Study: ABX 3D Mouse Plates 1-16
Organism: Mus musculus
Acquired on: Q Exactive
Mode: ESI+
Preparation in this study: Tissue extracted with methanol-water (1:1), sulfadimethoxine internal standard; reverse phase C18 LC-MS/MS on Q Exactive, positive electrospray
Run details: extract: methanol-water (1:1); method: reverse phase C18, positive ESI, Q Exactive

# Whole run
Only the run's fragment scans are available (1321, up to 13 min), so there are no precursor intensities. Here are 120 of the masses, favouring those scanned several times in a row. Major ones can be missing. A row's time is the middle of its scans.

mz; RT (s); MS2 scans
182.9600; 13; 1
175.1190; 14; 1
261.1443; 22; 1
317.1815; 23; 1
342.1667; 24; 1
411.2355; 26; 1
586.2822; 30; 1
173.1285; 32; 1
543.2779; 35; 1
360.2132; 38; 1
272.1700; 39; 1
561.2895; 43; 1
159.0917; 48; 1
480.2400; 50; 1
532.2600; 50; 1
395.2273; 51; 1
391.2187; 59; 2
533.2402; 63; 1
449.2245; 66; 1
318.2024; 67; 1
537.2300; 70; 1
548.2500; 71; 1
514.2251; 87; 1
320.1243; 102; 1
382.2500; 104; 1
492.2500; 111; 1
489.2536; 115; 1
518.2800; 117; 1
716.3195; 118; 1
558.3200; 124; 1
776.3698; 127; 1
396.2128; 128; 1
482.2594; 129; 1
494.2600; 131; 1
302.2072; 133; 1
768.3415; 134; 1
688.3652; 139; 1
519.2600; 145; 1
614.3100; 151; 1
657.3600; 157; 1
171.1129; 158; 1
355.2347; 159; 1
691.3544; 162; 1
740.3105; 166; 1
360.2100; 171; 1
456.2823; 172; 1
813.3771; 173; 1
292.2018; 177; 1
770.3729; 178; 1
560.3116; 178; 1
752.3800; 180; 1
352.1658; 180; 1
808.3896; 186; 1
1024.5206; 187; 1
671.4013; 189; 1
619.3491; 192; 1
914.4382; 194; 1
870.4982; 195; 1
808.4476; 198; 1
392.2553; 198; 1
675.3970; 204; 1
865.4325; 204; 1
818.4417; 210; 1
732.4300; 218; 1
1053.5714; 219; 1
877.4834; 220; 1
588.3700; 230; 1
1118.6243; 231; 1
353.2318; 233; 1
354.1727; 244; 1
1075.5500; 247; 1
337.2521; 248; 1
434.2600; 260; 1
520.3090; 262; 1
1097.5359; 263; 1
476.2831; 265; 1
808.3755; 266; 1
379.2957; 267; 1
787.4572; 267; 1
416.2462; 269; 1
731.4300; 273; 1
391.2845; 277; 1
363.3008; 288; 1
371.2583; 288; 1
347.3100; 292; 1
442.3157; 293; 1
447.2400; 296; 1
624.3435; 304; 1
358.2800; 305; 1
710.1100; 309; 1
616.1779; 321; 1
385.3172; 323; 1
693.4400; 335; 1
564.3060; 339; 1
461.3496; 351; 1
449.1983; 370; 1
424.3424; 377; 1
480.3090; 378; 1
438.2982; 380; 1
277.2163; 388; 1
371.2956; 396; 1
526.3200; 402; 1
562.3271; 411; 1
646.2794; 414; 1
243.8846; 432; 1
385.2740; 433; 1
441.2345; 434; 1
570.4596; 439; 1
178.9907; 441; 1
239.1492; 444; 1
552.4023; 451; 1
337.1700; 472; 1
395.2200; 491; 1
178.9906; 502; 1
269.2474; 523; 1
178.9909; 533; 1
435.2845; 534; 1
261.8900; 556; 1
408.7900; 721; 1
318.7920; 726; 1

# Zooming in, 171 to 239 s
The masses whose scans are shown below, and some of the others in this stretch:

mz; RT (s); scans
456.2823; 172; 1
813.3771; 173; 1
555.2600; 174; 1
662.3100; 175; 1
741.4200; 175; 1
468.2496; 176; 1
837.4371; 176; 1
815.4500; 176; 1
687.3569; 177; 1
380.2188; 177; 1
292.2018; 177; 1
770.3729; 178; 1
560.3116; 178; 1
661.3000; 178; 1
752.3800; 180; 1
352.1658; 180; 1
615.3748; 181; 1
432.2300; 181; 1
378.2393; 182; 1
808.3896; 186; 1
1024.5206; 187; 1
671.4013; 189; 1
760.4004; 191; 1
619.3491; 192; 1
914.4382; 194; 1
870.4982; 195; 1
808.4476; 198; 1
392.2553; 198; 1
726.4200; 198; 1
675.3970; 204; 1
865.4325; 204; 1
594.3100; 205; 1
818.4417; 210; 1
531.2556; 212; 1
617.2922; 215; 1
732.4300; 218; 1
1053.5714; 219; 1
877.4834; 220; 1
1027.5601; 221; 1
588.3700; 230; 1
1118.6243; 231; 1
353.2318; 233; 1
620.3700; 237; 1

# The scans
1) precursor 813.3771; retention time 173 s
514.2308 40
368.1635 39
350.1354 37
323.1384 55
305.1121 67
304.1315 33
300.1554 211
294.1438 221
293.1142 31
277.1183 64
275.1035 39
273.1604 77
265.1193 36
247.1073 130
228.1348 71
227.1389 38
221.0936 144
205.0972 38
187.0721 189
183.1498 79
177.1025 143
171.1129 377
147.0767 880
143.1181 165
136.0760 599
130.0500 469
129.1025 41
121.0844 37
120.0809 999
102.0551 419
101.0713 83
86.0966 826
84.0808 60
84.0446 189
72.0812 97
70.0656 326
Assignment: C38H53N8O12+; most likely C38H52N8O12 as [M+H]+. No structure assigned. Confidence 0.88.
Annotated peaks: 300.1554 = C13H22N3O5+; 277.1183 = C14H17N2O4+; 273.1604 = C16H21N2O2+; 247.1073 = C13H15N2O3+; 228.1348 = C10H18N3O3+; 183.1498 = C10H19N2O+; 177.1025 = C10H13N2O+; 171.1129 = C8H15N2O2+; 147.0767 = C5H11N2O3+; 143.1181 = C7H15N2O+; 136.0760 = C8H10NO+; 130.0500 = C5H8NO3+; 120.0809 = C8H10N+; 102.0551 = C4H8NO2+; 101.0713 = C4H9N2O+; 86.0966 = C5H12N+; 84.0808 = C5H10N+; 84.0446 = C4H6NO+; 72.0812 = C4H10N+; 70.0656 = C4H8N+

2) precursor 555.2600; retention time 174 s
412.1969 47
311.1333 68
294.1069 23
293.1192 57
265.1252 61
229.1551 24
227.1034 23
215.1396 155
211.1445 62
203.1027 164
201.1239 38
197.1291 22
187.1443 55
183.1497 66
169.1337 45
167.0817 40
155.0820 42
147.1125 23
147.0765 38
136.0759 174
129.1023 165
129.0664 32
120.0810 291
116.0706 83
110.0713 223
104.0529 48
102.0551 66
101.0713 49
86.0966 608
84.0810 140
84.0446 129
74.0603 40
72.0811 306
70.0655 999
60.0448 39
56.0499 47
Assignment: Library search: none. Formula: undetermined. Fragments with one fitting formula: 136.0759 C8H10NO+, 120.0810 C8H10N+, 116.0706 C5H10NO2+, 110.0713 C5H8N3+, 102.0551 C4H8NO2+, 86.0966 C5H12N+, 84.0810 C5H10N+, 84.0446 C4H6NO+, 72.0811 C4H10N+, 70.0655 C4H8N+.

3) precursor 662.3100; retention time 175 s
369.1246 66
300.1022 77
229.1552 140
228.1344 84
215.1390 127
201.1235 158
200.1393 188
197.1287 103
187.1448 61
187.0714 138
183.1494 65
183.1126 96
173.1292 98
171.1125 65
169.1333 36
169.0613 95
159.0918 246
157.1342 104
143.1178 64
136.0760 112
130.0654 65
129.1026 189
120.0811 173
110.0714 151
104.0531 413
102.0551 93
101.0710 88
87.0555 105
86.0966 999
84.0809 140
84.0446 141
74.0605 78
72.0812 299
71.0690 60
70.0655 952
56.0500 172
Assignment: Best ion formula, uncertain: C30H46N4NaO11+. What was isolated is the M+1 isotope of that ion. Confidence 0.61.

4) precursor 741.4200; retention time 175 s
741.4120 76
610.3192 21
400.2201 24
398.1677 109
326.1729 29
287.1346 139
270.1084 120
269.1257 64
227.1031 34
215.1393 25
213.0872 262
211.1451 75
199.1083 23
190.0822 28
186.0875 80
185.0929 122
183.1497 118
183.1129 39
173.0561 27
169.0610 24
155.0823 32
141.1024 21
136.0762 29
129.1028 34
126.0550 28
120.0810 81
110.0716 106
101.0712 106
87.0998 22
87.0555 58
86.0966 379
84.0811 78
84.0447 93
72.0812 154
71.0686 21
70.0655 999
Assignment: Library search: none. Formula: undetermined. Fragments with one fitting formula: 120.0810 C8H10N+, 110.0716 C5H8N3+, 101.0712 C4H9N2O+, 87.0555 C3H7N2O+, 86.0966 C5H12N+, 84.0811 C5H10N+, 84.0447 C4H6NO+, 72.0812 C4H10N+, 70.0655 C4H8N+.

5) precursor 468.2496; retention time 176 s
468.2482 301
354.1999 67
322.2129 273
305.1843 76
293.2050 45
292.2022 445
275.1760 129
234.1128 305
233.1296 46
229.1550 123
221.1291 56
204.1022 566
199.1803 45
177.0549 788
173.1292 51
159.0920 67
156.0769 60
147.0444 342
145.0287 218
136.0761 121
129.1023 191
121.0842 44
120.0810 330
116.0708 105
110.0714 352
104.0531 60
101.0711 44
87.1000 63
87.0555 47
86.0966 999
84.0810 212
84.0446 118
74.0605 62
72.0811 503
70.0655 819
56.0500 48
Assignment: Tentatively COc1cc(C=CC(=O)N(CCCCN)CCCNC(=O)C=Cc2ccc(O)cc2)ccc1O or a related isomer (C26H33N3O5, [M+H]+). Confidence 0.52.
Candidates for C26H33N3O5 [M+H]+, with the chance of each: COc1cc(C=CC(=O)N(CCCCN)CCCNC(=O)C=Cc2ccc(O)cc2)ccc1O (0.09); COc1cc(C=CC(=O)NCCCCNCCCNC(=O)C=Cc2ccc(O)cc2)ccc1O (0.07); COc1cc(C=CC(=O)NCCCN(CCCCN)C(=O)C=Cc2ccc(O)cc2)ccc1O (0.06); COc1cc(C=CC(=O)NCCCNCCCCNC(=O)C=Cc2ccc(O)cc2)ccc1O (0.06); other (0.72)
Annotated peaks: 468.2482 = C26H34N3O5+ precursor; 322.2129 = C17H28N3O3+; 292.2022 = C16H26N3O2+; 275.1760 = C16H23N2O2+; 234.1128 = C13H16NO3+; 233.1296 = C13H17N2O2+; 229.1550 = C11H21N2O3+; 221.1291 = C12H17N2O2+; 204.1022 = C12H14NO2+; 199.1803 = C11H23N2O+; 177.0549 = C10H9O3+; 173.1292 = C8H17N2O2+; 159.0920 = C10H11N2+; 156.0769 = C6H10N3O2+; 147.0444 = C9H7O2+; 145.0287 = C9H5O2+; 136.0761 = C8H10NO+; 120.0810 = C8H10N+; 116.0708 = C5H10NO2+; 110.0714 = C5H8N3+; 101.0711 = C4H9N2O+; 87.0555 = C3H7N2O+; 86.0966 = C5H12N+; 84.0810 = C5H10N+; 84.0446 = C4H6NO+; 74.0605 = C3H8NO+; 72.0811 = C4H10N+; 70.0655 = C4H8N+; 56.0500 = C3H6N+

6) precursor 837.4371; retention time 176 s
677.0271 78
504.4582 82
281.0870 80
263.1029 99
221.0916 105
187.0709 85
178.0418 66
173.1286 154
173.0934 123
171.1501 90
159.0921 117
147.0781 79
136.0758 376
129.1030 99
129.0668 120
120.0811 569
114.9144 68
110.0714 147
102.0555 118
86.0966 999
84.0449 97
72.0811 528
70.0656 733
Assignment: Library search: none. Formula: undetermined. Fragments with one fitting formula: 171.1501 C9H19N2O+, 159.0921 C10H11N2+, 136.0758 C8H10NO+, 120.0811 C8H10N+, 110.0714 C5H8N3+, 102.0555 C4H8NO2+, 86.0966 C5H12N+, 84.0449 C4H6NO+, 72.0811 C4H10N+, 70.0656 C4H8N+.

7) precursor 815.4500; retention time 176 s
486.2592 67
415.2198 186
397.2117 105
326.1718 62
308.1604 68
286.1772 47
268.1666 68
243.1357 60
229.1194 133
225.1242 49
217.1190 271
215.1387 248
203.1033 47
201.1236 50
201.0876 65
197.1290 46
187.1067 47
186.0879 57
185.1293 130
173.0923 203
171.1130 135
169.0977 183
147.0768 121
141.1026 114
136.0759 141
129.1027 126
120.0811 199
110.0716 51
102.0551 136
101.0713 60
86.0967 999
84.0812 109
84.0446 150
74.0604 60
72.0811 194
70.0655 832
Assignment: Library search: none. Formula: undetermined. Fragments with one fitting formula: 173.0923 C7H13N2O3+, 171.1130 C8H15N2O2+, 169.0977 C8H13N2O2+, 147.0768 C5H11N2O3+, 141.1026 C7H13N2O+, 136.0759 C8H10NO+, 120.0811 C8H10N+, 110.0716 C5H8N3+, 102.0551 C4H8NO2+, 101.0713 C4H9N2O+, 86.0967 C5H12N+, 84.0812 C5H10N+, 84.0446 C4H6NO+, 74.0604 C3H8NO+, 72.0811 C4H10N+, 70.0655 C4H8N+.

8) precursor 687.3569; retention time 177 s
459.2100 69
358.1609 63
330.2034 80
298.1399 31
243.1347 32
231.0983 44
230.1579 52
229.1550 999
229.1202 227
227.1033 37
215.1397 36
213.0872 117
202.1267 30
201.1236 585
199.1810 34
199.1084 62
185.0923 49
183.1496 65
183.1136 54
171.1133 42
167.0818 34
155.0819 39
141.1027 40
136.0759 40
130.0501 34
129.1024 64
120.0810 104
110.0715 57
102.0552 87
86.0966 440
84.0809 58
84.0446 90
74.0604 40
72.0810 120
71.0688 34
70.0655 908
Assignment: C30H51N6O12+; most likely C30H50N6O12 as [M+H]+. No structure assigned. Confidence 0.80.
Annotated peaks: 459.2100 = C19H31N4O9+; 330.2034 = C15H28N3O5+; 229.1550 = C11H21N2O3+; 229.1202 = C11H13N6+; 213.0872 = C9H13N2O4+; 201.1236 = C9H17N2O3+; 199.1084 = C9H15N2O3+; 185.0923 = C8H13N2O3+; 183.1496 = C10H19N2O+; 183.1136 = C9H15N2O2+; 171.1133 = C8H15N2O2+; 141.1027 = C7H13N2O+; 136.0759 = C8H10NO+; 120.0810 = C8H10N+; 110.0715 = C5H8N3+; 102.0552 = C4H8NO2+; 86.0966 = C5H12N+; 84.0809 = C5H10N+; 84.0446 = C4H6NO+; 74.0604 = C3H8NO+; 72.0810 = C4H10N+; 70.0655 = C4H8N+

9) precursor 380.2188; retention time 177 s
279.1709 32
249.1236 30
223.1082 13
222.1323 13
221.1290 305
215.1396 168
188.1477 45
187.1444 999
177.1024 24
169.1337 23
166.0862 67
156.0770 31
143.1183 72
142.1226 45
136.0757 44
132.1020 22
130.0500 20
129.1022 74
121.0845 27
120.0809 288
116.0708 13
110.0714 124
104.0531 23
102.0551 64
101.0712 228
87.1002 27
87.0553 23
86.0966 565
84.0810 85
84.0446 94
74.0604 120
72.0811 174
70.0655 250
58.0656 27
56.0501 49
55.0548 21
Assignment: Tentatively Thr-Ile-Phe, CCC(C)C(NC(=O)C(N)C(C)O)C(=O)NC(Cc1ccccc1)C(=O)O or a related isomer (C19H29N3O5, [M+H]+). Confidence 0.52.
Annotated peaks: 221.1290 = C12H17N2O2+; 215.1396 = C10H19N2O3+; 187.1444 = C9H19N2O2+; 166.0862 = C9H12NO2+; 143.1183 = C7H15N2O+; 142.1226 = C8H16NO+; 136.0757 = C8H10NO+; 120.0809 = C8H10N+; 110.0714 = C5H8N3+; 102.0551 = C4H8NO2+; 101.0712 = C4H9N2O+; 86.0966 = C5H12N+; 84.0810 = C5H10N+; 84.0446 = C4H6NO+; 74.0604 = C3H8NO+; 72.0811 = C4H10N+; 70.0655 = C4H8N+; 56.0501 = C3H6N+

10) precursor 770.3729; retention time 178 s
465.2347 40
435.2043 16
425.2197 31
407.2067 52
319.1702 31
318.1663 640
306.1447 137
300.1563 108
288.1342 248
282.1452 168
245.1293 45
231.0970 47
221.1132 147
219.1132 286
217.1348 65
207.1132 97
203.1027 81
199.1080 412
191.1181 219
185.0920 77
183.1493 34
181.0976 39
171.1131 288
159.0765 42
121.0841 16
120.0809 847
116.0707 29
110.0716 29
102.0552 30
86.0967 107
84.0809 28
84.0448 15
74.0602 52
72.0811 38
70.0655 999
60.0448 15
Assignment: C37H52N7O11+; most likely C37H51N7O11 as [M+H]+. No structure assigned. Confidence 0.89. Likely class: Carboxylic acids and derivatives.
Candidates for C37H51N7O11 [M+H]+, with the chance of each: CC(NC(=O)C(N)Cc1ccccc1)C(=O)NC(CO)C(=O)NC(Cc1ccccc1)C(=O)N1CCCC1C(=O)NC(C(=O)NC(C(=O)O)C(C)O)C(C)O (in silico) (0.19); other (0.81)
Annotated peaks: 306.1447 = C15H20N3O4+; 288.1342 = C15H18N3O3+; 282.1452 = C13H20N3O4+; 245.1293 = C14H17N2O2+; 231.0970 = C9H15N2O5+; 221.1132 = C8H17N2O5+; 219.1132 = C12H15N2O2+; 217.1348 = C13H17N2O+; 207.1132 = C11H15N2O2+; 203.1027 = C8H15N2O4+; 199.1080 = C9H15N2O3+; 191.1181 = C11H15N2O+; 185.0920 = C8H13N2O3+; 171.1131 = C8H15N2O2+; 159.0765 = C6H11N2O3+; 120.0809 = C8H10N+; 86.0967 = C5H12N+; 74.0602 = C3H8NO+; 70.0655 = C4H8N+

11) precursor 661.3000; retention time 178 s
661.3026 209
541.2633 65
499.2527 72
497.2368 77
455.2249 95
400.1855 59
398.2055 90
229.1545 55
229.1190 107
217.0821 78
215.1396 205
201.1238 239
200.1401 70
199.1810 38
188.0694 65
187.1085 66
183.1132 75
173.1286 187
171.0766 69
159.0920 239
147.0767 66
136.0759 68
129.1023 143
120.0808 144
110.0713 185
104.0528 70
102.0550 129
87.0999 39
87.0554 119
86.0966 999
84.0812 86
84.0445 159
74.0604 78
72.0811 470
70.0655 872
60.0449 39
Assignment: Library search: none. Formula: undetermined. Fragments with one fitting formula: 173.1286 C8H17N2O2+, 171.0766 C7H11N2O3+, 159.0920 C10H11N2+, 147.0767 C5H11N2O3+, 136.0759 C8H10NO+, 120.0808 C8H10N+, 110.0713 C5H8N3+, 102.0550 C4H8NO2+, 87.0554 C3H7N2O+, 86.0966 C5H12N+, 84.0812 C5H10N+, 84.0445 C4H6NO+, 74.0604 C3H8NO+, 72.0811 C4H10N+, 70.0655 C4H8N+.

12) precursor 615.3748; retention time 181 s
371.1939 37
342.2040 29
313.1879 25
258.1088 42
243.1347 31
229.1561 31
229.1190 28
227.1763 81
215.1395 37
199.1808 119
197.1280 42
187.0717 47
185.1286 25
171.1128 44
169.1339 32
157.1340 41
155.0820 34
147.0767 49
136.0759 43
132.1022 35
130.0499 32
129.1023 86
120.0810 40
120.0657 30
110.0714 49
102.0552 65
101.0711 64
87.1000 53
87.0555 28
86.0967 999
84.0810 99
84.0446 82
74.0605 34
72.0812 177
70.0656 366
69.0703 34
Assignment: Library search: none. Formula: undetermined. Fragments with one fitting formula: 102.0552 C4H8NO2+, 101.0711 C4H9N2O+, 86.0967 C5H12N+, 84.0810 C5H10N+, 84.0446 C4H6NO+, 72.0812 C4H10N+, 70.0656 C4H8N+.

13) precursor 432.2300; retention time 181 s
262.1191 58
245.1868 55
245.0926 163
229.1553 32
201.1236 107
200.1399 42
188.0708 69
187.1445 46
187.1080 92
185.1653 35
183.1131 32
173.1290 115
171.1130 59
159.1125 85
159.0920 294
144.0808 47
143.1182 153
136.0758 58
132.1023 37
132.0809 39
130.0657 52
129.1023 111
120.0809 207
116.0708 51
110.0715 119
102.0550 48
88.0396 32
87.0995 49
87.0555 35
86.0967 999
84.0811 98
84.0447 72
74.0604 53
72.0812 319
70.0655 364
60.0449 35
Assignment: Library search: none. Formula: undetermined. Fragments with one fitting formula: 173.1290 C8H17N2O2+, 171.1130 C8H15N2O2+, 159.0920 C10H11N2+, 143.1182 C7H15N2O+, 136.0758 C8H10NO+, 130.0657 C9H8N+, 120.0809 C8H10N+, 116.0708 C5H10NO2+, 110.0715 C5H8N3+, 86.0967 C5H12N+, 84.0811 C5H10N+, 84.0447 C4H6NO+, 74.0604 C3H8NO+, 72.0812 C4H10N+, 70.0655 C4H8N+.

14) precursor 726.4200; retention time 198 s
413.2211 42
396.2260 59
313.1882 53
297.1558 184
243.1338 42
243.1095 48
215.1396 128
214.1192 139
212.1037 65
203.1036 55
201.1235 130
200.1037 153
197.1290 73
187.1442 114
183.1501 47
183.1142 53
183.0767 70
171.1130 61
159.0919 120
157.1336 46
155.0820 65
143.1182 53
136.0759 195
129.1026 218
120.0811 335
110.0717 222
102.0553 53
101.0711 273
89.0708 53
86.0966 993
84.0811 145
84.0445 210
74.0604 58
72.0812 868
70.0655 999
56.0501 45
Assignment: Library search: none. Formula: undetermined. Fragments with one fitting formula: 171.1130 C8H15N2O2+, 159.0919 C10H11N2+, 155.0820 C7H11N2O2+, 143.1182 C7H15N2O+, 136.0759 C8H10NO+, 120.0811 C8H10N+, 102.0553 C4H8NO2+, 101.0711 C4H9N2O+, 89.0708 C3H9N2O+, 86.0966 C5H12N+, 84.0811 C5H10N+, 84.0445 C4H6NO+, 74.0604 C3H8NO+, 72.0812 C4H10N+, 70.0655 C4H8N+.

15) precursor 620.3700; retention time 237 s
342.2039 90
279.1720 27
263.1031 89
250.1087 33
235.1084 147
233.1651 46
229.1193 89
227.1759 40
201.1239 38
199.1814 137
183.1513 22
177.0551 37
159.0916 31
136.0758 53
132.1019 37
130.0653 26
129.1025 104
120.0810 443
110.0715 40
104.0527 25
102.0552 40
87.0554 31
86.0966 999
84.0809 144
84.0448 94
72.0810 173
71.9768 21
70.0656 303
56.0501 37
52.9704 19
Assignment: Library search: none. Candidate ion formulas, none certain: C36H50N3O6+, score 0.14. Fragments with one fitting formula: 136.0758 C8H10NO+, 120.0810 C8H10N+, 86.0966 C5H12N+, 84.0809 C5H10N+, 84.0448 C4H6NO+, 72.0810 C4H10N+, 70.0656 C4H8N+.

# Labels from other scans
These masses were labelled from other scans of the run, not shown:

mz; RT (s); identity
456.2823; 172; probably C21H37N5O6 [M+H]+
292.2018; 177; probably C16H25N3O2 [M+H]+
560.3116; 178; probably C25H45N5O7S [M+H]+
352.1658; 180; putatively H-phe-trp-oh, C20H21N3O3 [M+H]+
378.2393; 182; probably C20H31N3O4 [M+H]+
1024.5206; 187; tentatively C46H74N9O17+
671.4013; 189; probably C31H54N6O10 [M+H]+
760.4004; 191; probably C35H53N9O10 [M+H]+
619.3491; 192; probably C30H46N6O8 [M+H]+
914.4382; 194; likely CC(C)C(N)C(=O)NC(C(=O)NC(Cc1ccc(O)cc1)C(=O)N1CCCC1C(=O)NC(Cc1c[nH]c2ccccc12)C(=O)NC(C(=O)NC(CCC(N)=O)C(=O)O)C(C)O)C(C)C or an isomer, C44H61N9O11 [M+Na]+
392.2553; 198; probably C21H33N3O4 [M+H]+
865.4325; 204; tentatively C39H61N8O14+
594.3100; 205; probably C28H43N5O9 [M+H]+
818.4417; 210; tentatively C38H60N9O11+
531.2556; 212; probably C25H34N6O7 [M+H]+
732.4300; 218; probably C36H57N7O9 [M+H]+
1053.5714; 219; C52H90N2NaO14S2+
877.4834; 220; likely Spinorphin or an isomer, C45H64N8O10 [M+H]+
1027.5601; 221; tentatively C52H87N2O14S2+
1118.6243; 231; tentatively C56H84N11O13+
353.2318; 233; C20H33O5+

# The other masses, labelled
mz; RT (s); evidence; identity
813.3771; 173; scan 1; probably C38H52N8O12 [M+H]+
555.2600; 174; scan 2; unknown
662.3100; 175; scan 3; perhaps an isotope peak of C30H46N4NaO11+
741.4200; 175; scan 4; unknown
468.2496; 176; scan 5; tentatively COc1cc(C=CC(=O)N(CCCCN)CCCNC(=O)C=Cc2ccc(O)cc2)ccc1O or an isomer, C26H33N3O5 [M+H]+
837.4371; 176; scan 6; unknown
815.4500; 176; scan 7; unknown
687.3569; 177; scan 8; probably C30H50N6O12 [M+H]+
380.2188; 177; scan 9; tentatively Thr-Ile-Phe or an isomer, C19H29N3O5 [M+H]+
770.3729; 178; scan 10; probably C37H51N7O11 [M+H]+
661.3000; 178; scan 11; unknown
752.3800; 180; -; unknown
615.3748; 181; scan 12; unknown
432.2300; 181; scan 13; unknown
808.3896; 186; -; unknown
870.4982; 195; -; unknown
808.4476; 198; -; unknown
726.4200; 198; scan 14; unknown
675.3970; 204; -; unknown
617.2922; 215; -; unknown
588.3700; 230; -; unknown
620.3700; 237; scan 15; unknown